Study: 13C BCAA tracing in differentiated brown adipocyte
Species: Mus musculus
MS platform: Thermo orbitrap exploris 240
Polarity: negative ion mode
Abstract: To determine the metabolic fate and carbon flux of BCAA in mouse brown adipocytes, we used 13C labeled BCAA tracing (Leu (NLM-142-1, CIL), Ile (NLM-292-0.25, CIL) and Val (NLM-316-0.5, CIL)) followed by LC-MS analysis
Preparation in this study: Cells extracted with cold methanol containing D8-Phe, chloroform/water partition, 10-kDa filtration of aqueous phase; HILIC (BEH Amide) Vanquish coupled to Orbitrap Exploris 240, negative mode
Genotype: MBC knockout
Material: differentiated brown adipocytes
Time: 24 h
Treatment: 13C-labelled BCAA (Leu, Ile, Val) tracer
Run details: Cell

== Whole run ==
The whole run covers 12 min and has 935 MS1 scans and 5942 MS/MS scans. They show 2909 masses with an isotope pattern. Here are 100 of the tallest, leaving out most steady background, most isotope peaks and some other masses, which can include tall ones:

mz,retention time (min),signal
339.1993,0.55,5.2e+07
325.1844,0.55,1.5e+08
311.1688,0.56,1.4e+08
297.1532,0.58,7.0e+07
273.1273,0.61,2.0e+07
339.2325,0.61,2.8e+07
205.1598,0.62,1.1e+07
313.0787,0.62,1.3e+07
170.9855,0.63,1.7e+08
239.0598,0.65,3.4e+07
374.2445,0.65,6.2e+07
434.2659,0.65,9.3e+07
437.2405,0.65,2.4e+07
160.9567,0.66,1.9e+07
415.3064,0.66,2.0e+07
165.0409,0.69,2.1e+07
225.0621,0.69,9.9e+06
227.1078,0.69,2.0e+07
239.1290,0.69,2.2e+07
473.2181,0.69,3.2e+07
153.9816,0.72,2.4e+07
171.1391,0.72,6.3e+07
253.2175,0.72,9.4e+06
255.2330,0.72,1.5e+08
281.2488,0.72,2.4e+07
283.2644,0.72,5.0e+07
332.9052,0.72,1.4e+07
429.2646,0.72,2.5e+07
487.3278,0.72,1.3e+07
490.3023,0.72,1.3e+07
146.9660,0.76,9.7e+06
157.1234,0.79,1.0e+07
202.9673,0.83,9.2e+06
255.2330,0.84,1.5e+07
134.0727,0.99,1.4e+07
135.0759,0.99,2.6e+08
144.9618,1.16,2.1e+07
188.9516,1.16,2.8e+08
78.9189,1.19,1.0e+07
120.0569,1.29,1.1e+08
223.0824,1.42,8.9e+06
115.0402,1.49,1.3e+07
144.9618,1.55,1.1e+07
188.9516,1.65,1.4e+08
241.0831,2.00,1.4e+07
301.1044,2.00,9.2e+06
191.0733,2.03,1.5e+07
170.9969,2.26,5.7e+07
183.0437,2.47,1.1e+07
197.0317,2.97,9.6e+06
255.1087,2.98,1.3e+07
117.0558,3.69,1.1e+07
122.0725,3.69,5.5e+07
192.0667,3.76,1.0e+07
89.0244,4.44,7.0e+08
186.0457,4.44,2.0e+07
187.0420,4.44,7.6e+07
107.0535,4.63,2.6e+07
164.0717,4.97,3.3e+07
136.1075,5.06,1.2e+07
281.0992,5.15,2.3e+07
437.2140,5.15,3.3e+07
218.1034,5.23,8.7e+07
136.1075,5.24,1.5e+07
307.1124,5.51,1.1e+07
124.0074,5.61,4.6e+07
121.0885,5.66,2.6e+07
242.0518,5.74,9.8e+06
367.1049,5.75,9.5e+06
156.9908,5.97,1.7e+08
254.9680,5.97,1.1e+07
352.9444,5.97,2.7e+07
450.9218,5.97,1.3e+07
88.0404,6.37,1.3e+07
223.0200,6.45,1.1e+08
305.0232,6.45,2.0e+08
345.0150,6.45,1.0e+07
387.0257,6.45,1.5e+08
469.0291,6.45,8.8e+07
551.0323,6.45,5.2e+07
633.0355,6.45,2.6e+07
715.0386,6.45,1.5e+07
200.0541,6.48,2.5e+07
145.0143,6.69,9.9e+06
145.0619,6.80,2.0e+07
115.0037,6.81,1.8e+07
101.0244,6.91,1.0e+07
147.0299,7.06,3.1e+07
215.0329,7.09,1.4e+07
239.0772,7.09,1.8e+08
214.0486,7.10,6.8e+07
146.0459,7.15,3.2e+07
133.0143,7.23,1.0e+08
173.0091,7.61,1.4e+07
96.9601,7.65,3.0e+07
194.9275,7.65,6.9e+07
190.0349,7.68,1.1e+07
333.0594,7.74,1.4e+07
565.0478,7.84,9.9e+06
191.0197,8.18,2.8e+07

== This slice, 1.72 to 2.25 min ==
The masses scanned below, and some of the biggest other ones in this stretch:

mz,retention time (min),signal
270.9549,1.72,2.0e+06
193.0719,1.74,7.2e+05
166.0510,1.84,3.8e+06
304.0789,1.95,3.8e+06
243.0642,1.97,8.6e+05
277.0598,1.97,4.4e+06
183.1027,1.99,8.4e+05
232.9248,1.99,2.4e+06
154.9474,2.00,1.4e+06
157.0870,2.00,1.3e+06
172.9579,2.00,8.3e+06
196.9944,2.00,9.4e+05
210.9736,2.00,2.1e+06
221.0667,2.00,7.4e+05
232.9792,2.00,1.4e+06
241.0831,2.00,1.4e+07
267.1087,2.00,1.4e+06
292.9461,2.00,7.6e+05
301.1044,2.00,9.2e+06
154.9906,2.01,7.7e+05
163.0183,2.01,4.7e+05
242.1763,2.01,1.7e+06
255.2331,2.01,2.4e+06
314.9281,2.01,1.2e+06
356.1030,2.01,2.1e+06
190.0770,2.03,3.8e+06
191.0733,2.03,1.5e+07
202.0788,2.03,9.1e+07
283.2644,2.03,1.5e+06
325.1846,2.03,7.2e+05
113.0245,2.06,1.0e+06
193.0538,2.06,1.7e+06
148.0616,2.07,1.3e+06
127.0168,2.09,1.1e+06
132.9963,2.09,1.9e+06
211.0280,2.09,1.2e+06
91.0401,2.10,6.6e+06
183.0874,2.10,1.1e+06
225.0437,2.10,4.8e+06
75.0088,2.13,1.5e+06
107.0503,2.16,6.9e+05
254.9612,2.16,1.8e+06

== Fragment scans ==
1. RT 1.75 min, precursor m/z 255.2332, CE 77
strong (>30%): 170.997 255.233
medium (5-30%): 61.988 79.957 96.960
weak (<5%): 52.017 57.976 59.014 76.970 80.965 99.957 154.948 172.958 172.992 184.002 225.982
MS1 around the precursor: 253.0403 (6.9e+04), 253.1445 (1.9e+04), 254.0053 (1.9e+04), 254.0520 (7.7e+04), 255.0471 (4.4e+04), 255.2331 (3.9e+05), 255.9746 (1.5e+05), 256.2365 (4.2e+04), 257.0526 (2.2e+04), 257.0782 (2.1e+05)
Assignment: Ion formula C16H31O2-; adduct and structure open.

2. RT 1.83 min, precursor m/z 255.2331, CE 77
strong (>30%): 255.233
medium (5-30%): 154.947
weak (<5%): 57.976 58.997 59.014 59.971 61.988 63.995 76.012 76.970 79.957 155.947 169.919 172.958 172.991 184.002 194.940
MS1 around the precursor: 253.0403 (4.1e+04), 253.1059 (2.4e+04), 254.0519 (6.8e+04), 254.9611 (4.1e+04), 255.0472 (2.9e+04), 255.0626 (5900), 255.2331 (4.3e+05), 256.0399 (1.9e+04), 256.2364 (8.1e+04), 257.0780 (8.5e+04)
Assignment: Ion formula C16H31O2-; adduct and structure open. This scan alone may not settle the call.

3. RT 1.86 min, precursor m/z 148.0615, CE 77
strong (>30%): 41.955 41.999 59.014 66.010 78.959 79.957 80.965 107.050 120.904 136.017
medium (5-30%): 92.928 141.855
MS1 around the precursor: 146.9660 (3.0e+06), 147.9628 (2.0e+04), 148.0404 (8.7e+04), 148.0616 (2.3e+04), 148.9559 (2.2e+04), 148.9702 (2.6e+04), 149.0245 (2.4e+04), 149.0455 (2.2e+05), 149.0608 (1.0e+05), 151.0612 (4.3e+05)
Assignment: Ion formula probably C5H10NO4-. Some main peaks are unassigned, so the spectrum may be mixed. The spectrum may be mixed.

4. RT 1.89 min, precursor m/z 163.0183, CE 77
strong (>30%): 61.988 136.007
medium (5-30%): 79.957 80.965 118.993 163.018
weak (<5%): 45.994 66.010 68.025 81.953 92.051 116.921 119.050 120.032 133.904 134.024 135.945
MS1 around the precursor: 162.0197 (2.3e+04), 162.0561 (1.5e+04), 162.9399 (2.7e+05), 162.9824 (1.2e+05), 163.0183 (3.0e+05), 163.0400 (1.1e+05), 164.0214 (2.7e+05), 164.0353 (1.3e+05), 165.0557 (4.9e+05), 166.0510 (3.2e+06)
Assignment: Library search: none. No confident formula. Neutral losses: HCN to 136.007. The spectrum may be mixed.

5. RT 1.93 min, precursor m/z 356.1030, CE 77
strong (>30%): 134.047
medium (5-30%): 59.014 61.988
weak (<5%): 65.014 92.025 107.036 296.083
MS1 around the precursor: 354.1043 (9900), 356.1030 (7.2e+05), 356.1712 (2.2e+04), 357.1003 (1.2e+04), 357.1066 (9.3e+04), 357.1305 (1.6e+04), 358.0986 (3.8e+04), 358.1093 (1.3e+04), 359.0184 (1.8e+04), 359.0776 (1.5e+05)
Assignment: [M+CH3COO]- of C11H15N5O3S, probably 5'-methylthioadenosine, CSCC1OC(n2cnc3c(N)ncnc32)C(O)C1O.
Peaks:
  134.047 C5H4N5- deprotonated adenine
  59.014 C2H3O2-
Ranked candidates for C11H15N5O3S [M+CH3COO]-:
  5'-methylthioadenosine, CSCC1OC(n2cnc3c(N)ncnc32)C(O)C1O: 0.81
  other: 0.19

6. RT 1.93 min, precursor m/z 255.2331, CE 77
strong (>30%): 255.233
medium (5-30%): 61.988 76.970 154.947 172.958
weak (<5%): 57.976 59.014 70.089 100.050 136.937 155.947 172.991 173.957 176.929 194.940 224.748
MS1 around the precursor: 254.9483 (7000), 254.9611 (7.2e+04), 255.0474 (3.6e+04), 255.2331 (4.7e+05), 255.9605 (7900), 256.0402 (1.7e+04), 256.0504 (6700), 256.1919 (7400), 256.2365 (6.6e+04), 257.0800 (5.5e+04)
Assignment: Ion formula C16H31O2-; adduct and structure open.

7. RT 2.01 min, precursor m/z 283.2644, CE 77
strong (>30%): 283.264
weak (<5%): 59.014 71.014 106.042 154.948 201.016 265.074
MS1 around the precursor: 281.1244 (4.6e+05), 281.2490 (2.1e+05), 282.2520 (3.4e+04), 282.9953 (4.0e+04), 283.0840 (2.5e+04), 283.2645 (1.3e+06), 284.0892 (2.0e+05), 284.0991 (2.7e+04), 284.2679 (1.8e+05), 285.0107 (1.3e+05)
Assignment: Likely formula C18H36O2 ([M-H]-, ion C18H35O2-).
Peaks:
  283.264 precursor
  71.014 C3H3O2-
  59.014 C2H3O2-

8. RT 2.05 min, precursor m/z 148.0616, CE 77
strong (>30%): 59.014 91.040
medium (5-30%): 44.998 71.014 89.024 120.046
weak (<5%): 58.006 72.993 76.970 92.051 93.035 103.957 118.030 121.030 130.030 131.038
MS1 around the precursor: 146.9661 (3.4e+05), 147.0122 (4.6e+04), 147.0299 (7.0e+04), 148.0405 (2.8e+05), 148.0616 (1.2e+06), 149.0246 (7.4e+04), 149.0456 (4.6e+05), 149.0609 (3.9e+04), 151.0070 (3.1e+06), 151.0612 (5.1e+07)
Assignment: Likely formula C5H11NO4 ([M-H]-, ion C5H10NO4-).
Peaks:
  91.040 C3H7O3- (C2H3NO lost)
  89.024 C3H5O3- (C2H5NO lost)
  71.014 C3H3O2- (C2H7NO2 lost)
  59.014 C2H3O2- (C3H7NO2 lost)
  44.998 CHO2-
Ranked candidates for C5H11NO4 [M-H]-:
  N-(2,3-dihydroxypropoxymethyl)formamide, O=CNCOCC(O)CO: 0.17
  2,3-dihydroxypropyl N-methylcarbamate, CNC(=O)OCC(O)CO: 0.06
  1,3-dihydroxypropan-2-yl N-methylcarbamate, CNC(=O)OC(CO)CO: 0.06
  other: 0.71

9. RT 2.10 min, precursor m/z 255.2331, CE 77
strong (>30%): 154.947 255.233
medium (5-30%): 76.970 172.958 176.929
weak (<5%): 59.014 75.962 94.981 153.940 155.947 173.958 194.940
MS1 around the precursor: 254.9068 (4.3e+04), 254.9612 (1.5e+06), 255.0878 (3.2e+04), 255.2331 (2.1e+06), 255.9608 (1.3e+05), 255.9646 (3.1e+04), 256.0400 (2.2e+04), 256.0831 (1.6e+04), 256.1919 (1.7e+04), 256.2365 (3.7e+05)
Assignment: Ion formula C16H31O2-; adduct and structure open. Some main peaks are unassigned, so the spectrum may be mixed.

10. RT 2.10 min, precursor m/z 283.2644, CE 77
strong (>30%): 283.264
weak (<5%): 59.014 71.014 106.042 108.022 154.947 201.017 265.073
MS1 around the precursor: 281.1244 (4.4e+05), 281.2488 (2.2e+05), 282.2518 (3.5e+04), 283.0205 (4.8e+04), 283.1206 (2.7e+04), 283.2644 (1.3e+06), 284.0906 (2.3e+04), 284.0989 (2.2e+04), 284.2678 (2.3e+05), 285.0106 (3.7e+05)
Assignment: Likely formula C18H36O2 ([M-H]-, ion C18H35O2-).

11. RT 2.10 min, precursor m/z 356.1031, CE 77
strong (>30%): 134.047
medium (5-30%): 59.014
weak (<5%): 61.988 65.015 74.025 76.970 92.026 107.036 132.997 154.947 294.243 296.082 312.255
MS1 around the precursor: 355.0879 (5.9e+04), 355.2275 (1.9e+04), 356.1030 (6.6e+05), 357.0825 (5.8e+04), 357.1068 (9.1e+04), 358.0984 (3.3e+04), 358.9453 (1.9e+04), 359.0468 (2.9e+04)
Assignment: [M+CH3COO]- of C11H15N5O3S, probably 5'-methylthioadenosine, CSCC1OC(n2cnc3c(N)ncnc32)C(O)C1O.
Peaks:
  134.047 C5H4N5- deprotonated adenine
  59.014 C2H3O2-
Ranked candidates for C11H15N5O3S [M+CH3COO]-:
  5'-methylthioadenosine, CSCC1OC(n2cnc3c(N)ncnc32)C(O)C1O: 0.81
  other: 0.19

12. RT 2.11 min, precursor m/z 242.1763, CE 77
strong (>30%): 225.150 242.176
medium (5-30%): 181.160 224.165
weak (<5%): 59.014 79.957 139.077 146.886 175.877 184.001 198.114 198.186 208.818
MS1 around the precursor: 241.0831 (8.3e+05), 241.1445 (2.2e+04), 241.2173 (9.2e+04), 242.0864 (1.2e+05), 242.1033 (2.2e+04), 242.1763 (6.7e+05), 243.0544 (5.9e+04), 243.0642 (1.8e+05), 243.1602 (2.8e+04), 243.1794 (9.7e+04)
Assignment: Likely formula C13H25NO3 ([M-H]-, ion C13H24NO3-). Likely class: Fatty Acyls.
Peaks:
  242.176 precursor
  225.150 C13H21O3- (NH3 lost)
  224.165 C13H22NO2- (H2O lost)
  198.186 C12H24NO- (CO2 lost)
  181.160 C12H21O- (CH3NO2 lost)
  59.014 C2H3O2-
Ranked candidates for C13H25NO3 [M-H]-:
  13-amino-13-oxotridecanoic acid, NC(=O)CCCCCCCCCCCC(=O)O (in silico): 0.17
  other: 0.83

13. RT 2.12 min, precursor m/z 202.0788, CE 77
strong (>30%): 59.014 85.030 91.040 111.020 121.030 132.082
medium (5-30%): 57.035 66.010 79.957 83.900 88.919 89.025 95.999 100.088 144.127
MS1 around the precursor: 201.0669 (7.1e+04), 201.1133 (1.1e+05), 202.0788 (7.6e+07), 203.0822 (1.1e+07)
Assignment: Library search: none. No confident formula. Small ions: 100.088 C4H10N3-.

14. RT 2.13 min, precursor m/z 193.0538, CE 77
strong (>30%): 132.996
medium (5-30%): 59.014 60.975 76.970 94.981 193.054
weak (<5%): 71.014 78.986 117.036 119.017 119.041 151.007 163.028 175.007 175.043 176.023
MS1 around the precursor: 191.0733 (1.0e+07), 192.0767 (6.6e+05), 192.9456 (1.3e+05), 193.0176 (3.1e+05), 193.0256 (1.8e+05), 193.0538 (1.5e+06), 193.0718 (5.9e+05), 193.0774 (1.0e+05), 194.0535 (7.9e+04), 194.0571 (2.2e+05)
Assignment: C7H13O4S- fits the precursor's mass; [M-H]- of C7H14O4S. Structure not assigned.
Peaks:
  193.054 precursor
  151.007 C4H7O4S- (C3H6 lost)
  132.996 C4H5O3S- (C3H8O lost)
  94.981 CH3O3S- (C6H10O lost)
  76.970 CHO2S-
  60.975 CHOS-
  59.014 C2H3O2-

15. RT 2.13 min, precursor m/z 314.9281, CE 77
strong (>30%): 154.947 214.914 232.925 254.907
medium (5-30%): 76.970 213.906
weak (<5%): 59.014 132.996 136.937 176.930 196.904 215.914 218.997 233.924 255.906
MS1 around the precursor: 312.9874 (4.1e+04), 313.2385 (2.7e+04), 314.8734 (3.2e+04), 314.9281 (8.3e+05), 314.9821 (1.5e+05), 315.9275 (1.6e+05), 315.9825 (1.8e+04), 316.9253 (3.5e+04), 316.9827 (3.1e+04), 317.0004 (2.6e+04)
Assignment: Likely inorganic or metal-containing ion.

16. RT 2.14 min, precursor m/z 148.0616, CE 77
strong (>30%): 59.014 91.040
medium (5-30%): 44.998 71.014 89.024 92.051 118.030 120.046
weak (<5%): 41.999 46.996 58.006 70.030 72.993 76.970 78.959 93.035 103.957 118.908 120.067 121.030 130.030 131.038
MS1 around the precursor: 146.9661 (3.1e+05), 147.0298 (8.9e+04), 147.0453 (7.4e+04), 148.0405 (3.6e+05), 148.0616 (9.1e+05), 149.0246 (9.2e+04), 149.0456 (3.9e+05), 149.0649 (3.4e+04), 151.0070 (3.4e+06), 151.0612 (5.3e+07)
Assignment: Likely formula C5H11NO4 ([M-H]-, ion C5H10NO4-).
Peaks:
  91.040 C3H7O3- (C2H3NO lost)
  89.024 C3H5O3- (C2H5NO lost)
  72.993 C2HO3- (C3H9NO lost)
  71.014 C3H3O2- (C2H7NO2 lost)
  59.014 C2H3O2- (C3H7NO2 lost)
  44.998 CHO2-
Ranked candidates for C5H11NO4 [M-H]-:
  N-(2,3-dihydroxypropoxymethyl)formamide, O=CNCOCC(O)CO: 0.17
  2,3-dihydroxypropyl N-methylcarbamate, CNC(=O)OCC(O)CO: 0.06
  1,3-dihydroxypropan-2-yl N-methylcarbamate, CNC(=O)OC(CO)CO: 0.06
  other: 0.71

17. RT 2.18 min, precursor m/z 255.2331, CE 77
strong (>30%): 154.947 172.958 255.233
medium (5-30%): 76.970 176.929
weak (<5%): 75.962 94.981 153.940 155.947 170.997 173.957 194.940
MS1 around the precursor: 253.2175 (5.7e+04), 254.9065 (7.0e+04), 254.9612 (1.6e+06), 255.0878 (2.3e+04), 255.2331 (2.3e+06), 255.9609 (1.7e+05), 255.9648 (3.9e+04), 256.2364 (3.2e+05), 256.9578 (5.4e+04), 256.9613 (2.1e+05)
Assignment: Ion formula C16H31O2-; adduct and structure open. Some main peaks are unassigned, so the spectrum may be mixed.

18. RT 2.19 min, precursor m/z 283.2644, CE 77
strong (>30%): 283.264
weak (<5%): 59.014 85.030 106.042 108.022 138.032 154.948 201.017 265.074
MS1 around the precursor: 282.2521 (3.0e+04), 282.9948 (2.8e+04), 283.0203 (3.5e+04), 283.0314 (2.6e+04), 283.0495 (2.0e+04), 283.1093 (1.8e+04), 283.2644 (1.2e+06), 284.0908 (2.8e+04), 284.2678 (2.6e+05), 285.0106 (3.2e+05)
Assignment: Ion formula C18H35O2-; adduct and structure open.

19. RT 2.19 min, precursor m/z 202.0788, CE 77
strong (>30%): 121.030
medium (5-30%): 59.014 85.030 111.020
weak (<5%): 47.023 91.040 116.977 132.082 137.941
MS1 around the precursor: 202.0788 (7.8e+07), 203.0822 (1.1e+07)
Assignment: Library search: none. No confident formula.

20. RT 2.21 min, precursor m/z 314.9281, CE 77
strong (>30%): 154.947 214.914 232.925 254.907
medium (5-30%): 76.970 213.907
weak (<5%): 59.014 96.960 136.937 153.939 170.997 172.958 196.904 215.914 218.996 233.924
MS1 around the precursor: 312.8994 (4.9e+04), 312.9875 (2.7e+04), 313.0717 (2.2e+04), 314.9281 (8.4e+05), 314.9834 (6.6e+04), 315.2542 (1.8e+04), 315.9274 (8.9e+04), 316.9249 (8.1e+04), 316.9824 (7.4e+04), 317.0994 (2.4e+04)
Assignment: Likely inorganic or metal-containing ion.

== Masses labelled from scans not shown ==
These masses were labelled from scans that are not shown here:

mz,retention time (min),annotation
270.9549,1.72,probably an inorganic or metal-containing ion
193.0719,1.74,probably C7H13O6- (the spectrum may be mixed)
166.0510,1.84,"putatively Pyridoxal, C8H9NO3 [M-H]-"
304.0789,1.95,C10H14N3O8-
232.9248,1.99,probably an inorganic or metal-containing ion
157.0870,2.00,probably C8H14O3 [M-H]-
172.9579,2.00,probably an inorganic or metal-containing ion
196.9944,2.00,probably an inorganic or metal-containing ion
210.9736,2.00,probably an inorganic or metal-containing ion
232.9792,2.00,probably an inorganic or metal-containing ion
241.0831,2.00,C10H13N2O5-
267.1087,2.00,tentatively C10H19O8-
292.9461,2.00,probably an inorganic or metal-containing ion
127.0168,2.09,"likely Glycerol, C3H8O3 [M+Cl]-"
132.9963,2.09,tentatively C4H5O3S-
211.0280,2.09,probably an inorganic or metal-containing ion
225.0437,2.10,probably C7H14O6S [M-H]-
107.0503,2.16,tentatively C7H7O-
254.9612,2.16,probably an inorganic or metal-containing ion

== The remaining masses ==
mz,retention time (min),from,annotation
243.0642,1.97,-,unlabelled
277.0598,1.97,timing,probably [M+Cl]- of the molecule that gives 241.0831 (C10H14N2O5)
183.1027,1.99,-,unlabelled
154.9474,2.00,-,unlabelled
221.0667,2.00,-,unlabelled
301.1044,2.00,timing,probably [M+CH3COO]- of the molecule that gives 241.0831 (C10H14N2O5)
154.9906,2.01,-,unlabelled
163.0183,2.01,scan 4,unlabelled
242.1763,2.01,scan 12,probably C13H25NO3 [M-H]-
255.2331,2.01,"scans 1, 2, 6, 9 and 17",probably C16H31O2-
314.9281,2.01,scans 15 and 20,probably an inorganic or metal-containing ion
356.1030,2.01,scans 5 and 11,"likely 5'-methylthioadenosine, C11H15N5O3S [M+CH3COO]-"
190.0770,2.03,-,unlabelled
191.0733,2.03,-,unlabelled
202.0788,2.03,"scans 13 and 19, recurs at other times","unlabelled (perhaps background, or a peak's tail)"
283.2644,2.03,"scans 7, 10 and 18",probably C18H36O2 [M-H]-
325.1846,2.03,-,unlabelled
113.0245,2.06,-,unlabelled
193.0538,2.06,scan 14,probably C7H14O4S [M-H]-
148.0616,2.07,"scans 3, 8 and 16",probably C5H11NO4 [M-H]-
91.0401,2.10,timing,probably [M-H]- of the molecule that gives 127.0168 (likely Glycerol)
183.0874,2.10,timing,probably [2M-H]- of the molecule that gives 127.0168 (likely Glycerol)
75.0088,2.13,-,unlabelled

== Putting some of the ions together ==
- At 2.00 min, 3 masses probably come from one molecule, C10H14N2O5: 241.0831 [M-H]-, 301.1044 [M+CH3COO]- and 277.0598 [M+Cl]-.
- At 2.09 min, 3 masses probably come from one molecule, likely Glycerol (C3H8O3): 127.0168 [M+Cl]-, 91.0401 [M-H]- and 183.0874 [2M-H]-.